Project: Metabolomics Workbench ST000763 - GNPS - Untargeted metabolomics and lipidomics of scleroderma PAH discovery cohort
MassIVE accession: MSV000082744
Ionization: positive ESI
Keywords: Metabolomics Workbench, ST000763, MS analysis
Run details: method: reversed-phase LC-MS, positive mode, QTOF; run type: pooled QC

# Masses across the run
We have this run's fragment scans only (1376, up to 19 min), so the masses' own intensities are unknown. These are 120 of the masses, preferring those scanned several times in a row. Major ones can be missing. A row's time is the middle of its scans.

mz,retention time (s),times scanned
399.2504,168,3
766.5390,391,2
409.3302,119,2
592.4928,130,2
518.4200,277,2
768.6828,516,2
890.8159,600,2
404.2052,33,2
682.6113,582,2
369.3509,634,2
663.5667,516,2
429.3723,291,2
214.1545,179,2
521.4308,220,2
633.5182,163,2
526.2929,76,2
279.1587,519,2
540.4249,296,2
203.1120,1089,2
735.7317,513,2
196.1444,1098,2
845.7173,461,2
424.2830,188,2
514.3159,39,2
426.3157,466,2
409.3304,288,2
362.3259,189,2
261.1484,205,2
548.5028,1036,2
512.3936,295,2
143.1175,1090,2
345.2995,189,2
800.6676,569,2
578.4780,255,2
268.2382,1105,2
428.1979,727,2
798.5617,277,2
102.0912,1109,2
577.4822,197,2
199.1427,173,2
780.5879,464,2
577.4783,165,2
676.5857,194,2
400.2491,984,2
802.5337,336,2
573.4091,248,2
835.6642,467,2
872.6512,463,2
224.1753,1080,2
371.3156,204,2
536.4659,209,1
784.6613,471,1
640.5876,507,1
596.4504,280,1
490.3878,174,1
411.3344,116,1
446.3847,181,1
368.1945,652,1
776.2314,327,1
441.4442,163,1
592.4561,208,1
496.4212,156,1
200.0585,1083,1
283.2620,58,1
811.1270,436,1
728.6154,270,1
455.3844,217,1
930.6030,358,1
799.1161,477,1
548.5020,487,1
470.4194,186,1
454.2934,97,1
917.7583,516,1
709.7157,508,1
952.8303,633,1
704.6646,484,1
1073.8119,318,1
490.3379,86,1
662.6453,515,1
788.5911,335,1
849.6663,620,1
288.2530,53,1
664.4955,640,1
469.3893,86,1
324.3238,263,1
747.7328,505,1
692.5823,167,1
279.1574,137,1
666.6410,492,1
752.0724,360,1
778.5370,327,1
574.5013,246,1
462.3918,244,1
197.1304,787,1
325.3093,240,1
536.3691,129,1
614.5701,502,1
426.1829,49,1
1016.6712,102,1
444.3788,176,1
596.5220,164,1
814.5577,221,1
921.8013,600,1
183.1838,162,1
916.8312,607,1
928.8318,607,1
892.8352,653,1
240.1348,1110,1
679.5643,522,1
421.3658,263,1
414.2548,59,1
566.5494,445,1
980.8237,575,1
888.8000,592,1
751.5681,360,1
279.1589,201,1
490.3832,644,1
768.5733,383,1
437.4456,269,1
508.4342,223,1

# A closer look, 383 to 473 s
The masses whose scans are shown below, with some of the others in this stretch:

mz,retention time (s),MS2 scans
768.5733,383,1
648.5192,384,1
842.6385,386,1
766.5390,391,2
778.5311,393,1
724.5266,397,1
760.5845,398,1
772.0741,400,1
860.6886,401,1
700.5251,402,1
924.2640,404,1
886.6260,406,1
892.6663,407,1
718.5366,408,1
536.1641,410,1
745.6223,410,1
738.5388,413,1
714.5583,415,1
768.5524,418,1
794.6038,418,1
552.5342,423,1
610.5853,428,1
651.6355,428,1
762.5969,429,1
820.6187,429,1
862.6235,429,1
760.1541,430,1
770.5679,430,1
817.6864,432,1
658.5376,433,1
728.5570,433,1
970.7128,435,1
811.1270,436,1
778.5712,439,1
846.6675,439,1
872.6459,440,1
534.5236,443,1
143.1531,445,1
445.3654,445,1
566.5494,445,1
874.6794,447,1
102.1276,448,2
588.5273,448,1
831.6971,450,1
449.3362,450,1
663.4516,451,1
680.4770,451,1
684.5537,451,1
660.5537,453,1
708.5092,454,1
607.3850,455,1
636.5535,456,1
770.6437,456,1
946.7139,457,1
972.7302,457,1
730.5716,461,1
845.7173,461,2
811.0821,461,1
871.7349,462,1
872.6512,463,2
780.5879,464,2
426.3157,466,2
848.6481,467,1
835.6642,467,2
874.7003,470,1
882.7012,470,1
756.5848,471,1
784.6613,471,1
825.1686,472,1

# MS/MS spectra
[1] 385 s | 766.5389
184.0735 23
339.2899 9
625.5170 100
The ion is C43H77NO8P+.

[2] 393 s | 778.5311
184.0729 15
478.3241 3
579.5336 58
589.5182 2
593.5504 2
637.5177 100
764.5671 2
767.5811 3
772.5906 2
The ion is C44H77NO8P+.

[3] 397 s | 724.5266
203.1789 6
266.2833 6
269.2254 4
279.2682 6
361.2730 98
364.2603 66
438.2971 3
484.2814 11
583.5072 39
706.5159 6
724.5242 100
Tentatively the lipid PE O-36:5 (C41H74NO7P, [M+H]+).
Assigned peaks:
  203.1789 C15H23+
  266.2833 C18H36N+
  269.2254 C20H29+
  279.2682 C19H35O+
  361.2730 C23H37O3+
  364.2603 C18H39NO4P+
  484.2814 C25H43NO6P+
  583.5072 C39H67O3+ (C2H8NO4P lost)
  706.5159 C41H73NO6P+ (H2O lost)
  724.5242 C41H75NO7P+ (precursor)

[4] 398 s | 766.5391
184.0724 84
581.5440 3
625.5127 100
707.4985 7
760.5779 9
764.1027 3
Ion formula probably C43H77NO8P+. Class: Glycerophospholipids.
Assigned peaks:
  184.0724 C5H15NO4P+
  707.4985 C41H72O7P+ (C2H5NO lost)

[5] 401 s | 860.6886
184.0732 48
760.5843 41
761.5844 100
Tentatively the lipid PC 40:2 (C48H92NO8P, [M+NH4]+). What was isolated is the M+1 isotope of that ion.

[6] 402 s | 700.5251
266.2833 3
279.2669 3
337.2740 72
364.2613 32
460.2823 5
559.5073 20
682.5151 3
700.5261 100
Tentatively the lipid PE O-34:3 (C39H74NO7P, [M+H]+).
Assigned peaks:
  279.2669 C19H35O+
  337.2740 C21H37O3+
  364.2613 C18H39NO4P+
  460.2823 C23H43NO6P+
  559.5073 C37H67O3+ (C2H8NO4P lost)
  700.5261 C39H75NO7P+ (precursor)

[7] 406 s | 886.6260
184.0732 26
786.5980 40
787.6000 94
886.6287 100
Likely the lipid PC 42:5 (C50H90NO8P, [M+Na]+).

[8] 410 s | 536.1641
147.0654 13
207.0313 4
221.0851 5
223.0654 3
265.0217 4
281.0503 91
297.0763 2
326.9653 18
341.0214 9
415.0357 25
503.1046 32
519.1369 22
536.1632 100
Likely siloxane background ion.

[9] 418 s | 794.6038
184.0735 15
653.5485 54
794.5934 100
Tentatively the lipid PC O-38:5 (C46H84NO7P, [M+H]+).
Assigned peaks:
  184.0735 C5H15NO4P+

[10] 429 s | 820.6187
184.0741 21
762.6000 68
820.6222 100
Ion formula probably C48H87NO7P+. This scan alone may not settle the call.

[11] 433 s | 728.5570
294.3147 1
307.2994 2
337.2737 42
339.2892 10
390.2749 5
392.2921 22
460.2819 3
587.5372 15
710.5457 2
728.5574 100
Tentatively the lipid PE O-36:3 (C41H78NO7P, [M+H]+).
Assigned peaks:
  307.2994 C21H39O+
  337.2737 C21H37O3+
  339.2892 C21H39O3+
  390.2749 C20H41NO4P+
  392.2921 C20H43NO4P+
  460.2819 C23H43NO6P+
  587.5372 C39H71O3+ (C2H8NO4P lost)
  710.5457 C41H77NO6P+ (H2O lost)
  728.5574 C41H79NO7P+ (precursor)

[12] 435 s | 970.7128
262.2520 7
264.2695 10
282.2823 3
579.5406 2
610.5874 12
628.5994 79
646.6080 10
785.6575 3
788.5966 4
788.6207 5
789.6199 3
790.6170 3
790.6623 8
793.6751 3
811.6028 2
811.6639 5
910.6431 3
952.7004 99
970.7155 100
Ion formula probably C54H100NO13+.

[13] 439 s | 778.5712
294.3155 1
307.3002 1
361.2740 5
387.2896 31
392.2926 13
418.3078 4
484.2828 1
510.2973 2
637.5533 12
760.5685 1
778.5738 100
Tentatively the lipid PE O-40:6 (C45H80NO7P, [M+H]+).
Assigned peaks:
  361.2740 C23H37O3+
  387.2896 C25H39O3+
  418.3078 C22H45NO4P+
  510.2973 C27H45NO6P+
  778.5738 C45H81NO7P+ (precursor)

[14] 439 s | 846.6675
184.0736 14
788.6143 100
Ion formula probably C46H93N3O8P+. Another ion of the same compound would help confirm this.
Assigned peaks:
  184.0736 C5H15NO4P+
  788.6143 C44H87NO8P+ (C2H6N2 lost)

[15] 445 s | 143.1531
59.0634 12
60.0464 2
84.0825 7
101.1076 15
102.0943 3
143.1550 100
C8H19N2+; most likely C8H18N2 as [M+H]+. No structure assigned.

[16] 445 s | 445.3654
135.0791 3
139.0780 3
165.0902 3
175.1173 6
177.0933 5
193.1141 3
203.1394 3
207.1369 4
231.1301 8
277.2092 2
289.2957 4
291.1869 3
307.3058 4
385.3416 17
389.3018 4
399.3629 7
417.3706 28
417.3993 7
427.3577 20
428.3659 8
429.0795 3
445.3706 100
Ion formula probably C29H49O3+.
Assigned peaks:
  165.0902 C10H13O2+
  207.1369 C13H19O2+
  399.3629 C28H47O+ (CH2O2 lost)
  417.3706 C28H49O2+ (CO lost)
  427.3577 C29H47O2+ (H2O lost)
  428.3659 C29H48O2+•
  445.3706 C29H49O3+ (precursor)

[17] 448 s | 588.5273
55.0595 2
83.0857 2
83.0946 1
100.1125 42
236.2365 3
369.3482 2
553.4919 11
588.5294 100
Tentatively the lipid Cer 36:1;O2 (C36H71NO3, [M+Na]+). Another ion of the same compound would help confirm this.
Assigned peaks:
  83.0857 C6H11+
  100.1125 C6H14N+
  588.5294 C36H71NNaO3+ (precursor)

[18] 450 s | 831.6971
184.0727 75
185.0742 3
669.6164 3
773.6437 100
Likely the lipid SM 42:1;O3 (C47H95N2O7P, [M+H]+). This scan alone may not settle the call.
Assigned peaks:
  184.0727 C5H15NO4P+
  773.6437 C45H90O7P+ (C2H6N2 lost)

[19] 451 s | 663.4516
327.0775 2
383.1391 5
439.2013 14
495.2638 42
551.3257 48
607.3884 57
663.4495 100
[M+H]+ of Tris(2,4-di-tert-butylphenyl)phosphate (C42H63O4P); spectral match. CC(C)(C)c1ccc(OP(=O)(Oc2ccc(C(C)(C)C)cc2C(C)(C)C)Oc2ccc(C(C)(C)C)cc2C(C)(C)C)c(C(C)(C)C)c1. Class: Organic phosphoric acids and derivatives.
Assigned peaks:
  383.1391 C22H24O4P+
  439.2013 C26H32O4P+
  495.2638 C30H40O4P+ (C12H24 lost)
  551.3257 C34H48O4P+ (C8H16 lost)
  607.3884 C38H56O4P+ (C4H8 lost)
  663.4495 C42H64O4P+ (precursor)

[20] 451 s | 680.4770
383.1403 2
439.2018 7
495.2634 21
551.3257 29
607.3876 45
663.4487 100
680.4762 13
Appears at about the same time as scan 19, and together they fit one molecule, C42H63O4P, as [M+H]+ there and [M+NH4]+ here. That would make the ion C42H67NO4P+.

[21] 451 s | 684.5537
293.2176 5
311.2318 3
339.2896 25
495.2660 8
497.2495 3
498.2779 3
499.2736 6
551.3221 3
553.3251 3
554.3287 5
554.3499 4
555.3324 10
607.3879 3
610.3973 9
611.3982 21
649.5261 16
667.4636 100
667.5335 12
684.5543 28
The ion is C43H74NO5+. This scan alone may not settle the call. Much of the strong signal is not assigned to this ion.

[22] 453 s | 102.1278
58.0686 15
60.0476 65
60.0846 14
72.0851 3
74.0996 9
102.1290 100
Ion formula probably C6H16N+.

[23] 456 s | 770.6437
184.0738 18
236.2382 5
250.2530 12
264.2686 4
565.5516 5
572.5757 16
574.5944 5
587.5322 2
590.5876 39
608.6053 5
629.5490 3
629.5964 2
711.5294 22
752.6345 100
Ion formula probably C45H88NO8+.

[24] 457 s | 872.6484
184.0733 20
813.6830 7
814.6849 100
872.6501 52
Ion formula probably C50H92NNaO7P+. Much of the strong signal is not assigned to this ion.

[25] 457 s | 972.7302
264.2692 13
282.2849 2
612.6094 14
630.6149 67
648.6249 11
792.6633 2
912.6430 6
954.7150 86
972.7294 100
The ion is C54H102NO13+.

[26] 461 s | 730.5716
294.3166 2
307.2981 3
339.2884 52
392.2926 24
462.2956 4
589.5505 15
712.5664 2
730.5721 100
Tentatively the lipid PE O-36:2 (C41H80NO7P, [M+H]+).
Assigned peaks:
  307.2981 C21H39O+
  339.2884 C21H39O3+
  462.2956 C23H45NO6P+
  712.5664 C41H79NO6P+ (H2O lost)
  730.5721 C41H81NO7P+ (precursor)

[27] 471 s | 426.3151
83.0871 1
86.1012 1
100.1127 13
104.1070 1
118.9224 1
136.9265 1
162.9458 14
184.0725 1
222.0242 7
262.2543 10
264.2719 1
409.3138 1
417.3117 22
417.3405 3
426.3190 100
Fragments with one fitting formula: 104.1070 C5H14NO+, 100.1127 C6H14N+.

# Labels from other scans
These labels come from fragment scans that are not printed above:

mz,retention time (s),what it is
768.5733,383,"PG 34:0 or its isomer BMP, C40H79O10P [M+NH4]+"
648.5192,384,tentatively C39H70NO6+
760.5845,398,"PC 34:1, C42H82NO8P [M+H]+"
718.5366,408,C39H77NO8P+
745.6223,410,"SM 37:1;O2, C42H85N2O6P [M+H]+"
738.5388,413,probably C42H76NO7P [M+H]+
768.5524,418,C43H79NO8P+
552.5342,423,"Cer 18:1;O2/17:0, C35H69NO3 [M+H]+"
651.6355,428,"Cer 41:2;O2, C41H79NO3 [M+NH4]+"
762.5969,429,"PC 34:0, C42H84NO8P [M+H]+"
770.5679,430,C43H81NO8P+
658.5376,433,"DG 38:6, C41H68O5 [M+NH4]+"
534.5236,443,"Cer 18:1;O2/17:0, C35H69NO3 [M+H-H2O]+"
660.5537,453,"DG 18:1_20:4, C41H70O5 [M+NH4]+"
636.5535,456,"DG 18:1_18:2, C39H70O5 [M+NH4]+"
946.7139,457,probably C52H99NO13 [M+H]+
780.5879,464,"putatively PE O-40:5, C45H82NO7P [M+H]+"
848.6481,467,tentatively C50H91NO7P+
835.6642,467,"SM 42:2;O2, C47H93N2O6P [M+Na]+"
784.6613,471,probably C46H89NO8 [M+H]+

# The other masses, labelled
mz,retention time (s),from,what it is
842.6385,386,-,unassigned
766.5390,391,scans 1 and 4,probably C43H77NO8P+
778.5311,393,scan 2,probably C44H77NO8P+
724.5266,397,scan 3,"tentatively PE O-36:5, C41H74NO7P [M+H]+"
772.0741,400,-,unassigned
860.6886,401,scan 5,perhaps an isotope peak of C48H96N2O8P+
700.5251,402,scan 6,"tentatively PE O-34:3, C39H74NO7P [M+H]+"
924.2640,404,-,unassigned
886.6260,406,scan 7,"likely PC 42:5, C50H90NO8P [M+Na]+"
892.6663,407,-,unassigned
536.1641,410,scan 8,probably a siloxane background ion
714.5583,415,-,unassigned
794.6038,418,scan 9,"tentatively PC O-38:5, C46H84NO7P [M+H]+"
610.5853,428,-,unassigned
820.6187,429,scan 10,tentatively C48H87NO7P+
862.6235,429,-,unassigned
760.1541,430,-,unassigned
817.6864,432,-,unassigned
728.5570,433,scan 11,"tentatively PE O-36:3, C41H78NO7P [M+H]+"
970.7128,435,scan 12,tentatively C54H100NO13+
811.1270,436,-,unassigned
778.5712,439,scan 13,"tentatively PE O-40:6, C45H80NO7P [M+H]+"
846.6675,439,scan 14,tentatively C46H93N3O8P+
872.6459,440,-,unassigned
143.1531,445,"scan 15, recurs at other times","probably C8H18N2 [M+H]+ (perhaps background, or a peak's tail)"
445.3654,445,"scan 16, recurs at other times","tentatively C29H49O3+ (perhaps background, or a peak's tail)"
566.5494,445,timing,probably [M+H]+ of the molecule that gives 588.5273 (tentatively Cer 36:1;O2)
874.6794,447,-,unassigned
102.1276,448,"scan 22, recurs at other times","tentatively C6H16N+ (perhaps background, or a peak's tail)"
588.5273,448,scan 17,"tentatively Cer 36:1;O2, C36H71NO3 [M+Na]+"
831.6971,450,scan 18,"likely SM 42:1;O3, C47H95N2O7P [M+H]+"
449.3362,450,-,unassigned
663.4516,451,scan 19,"putatively Tris(2,4-di-tert-butylphenyl)phosphate, C42H63O4P [M+H]+, usually a lab contaminant"
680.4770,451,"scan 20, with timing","probably [M+NH4]+ of the molecule that gives 663.4516 (putatively Tris(2,4-di-tert-butylphenyl)phosphate), usually a lab contaminant"
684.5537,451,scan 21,probably C43H74NO5+ (the spectrum may be mixed)
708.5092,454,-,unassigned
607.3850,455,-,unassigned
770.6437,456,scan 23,tentatively C45H88NO8+
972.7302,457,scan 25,probably C54H102NO13+
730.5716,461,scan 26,"tentatively PE O-36:2, C41H80NO7P [M+H]+"
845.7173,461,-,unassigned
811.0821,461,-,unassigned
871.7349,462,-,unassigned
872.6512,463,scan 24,tentatively C50H92NNaO7P+ (the spectrum may be mixed)
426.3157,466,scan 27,unassigned
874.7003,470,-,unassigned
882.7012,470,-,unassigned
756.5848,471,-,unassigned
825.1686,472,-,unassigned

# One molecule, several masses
- At 448 s, 2 masses probably come from one molecule, tentatively Cer 36:1;O2 (C36H71NO3): 588.5273 [M+Na]+ and 566.5494 [M+H]+.
- At 451 s, 2 masses probably come from one molecule, putatively Tris(2,4-di-tert-butylphenyl)phosphate (C42H63O4P), usually a lab contaminant: 663.4516 [M+H]+ and 680.4770 [M+NH4]+.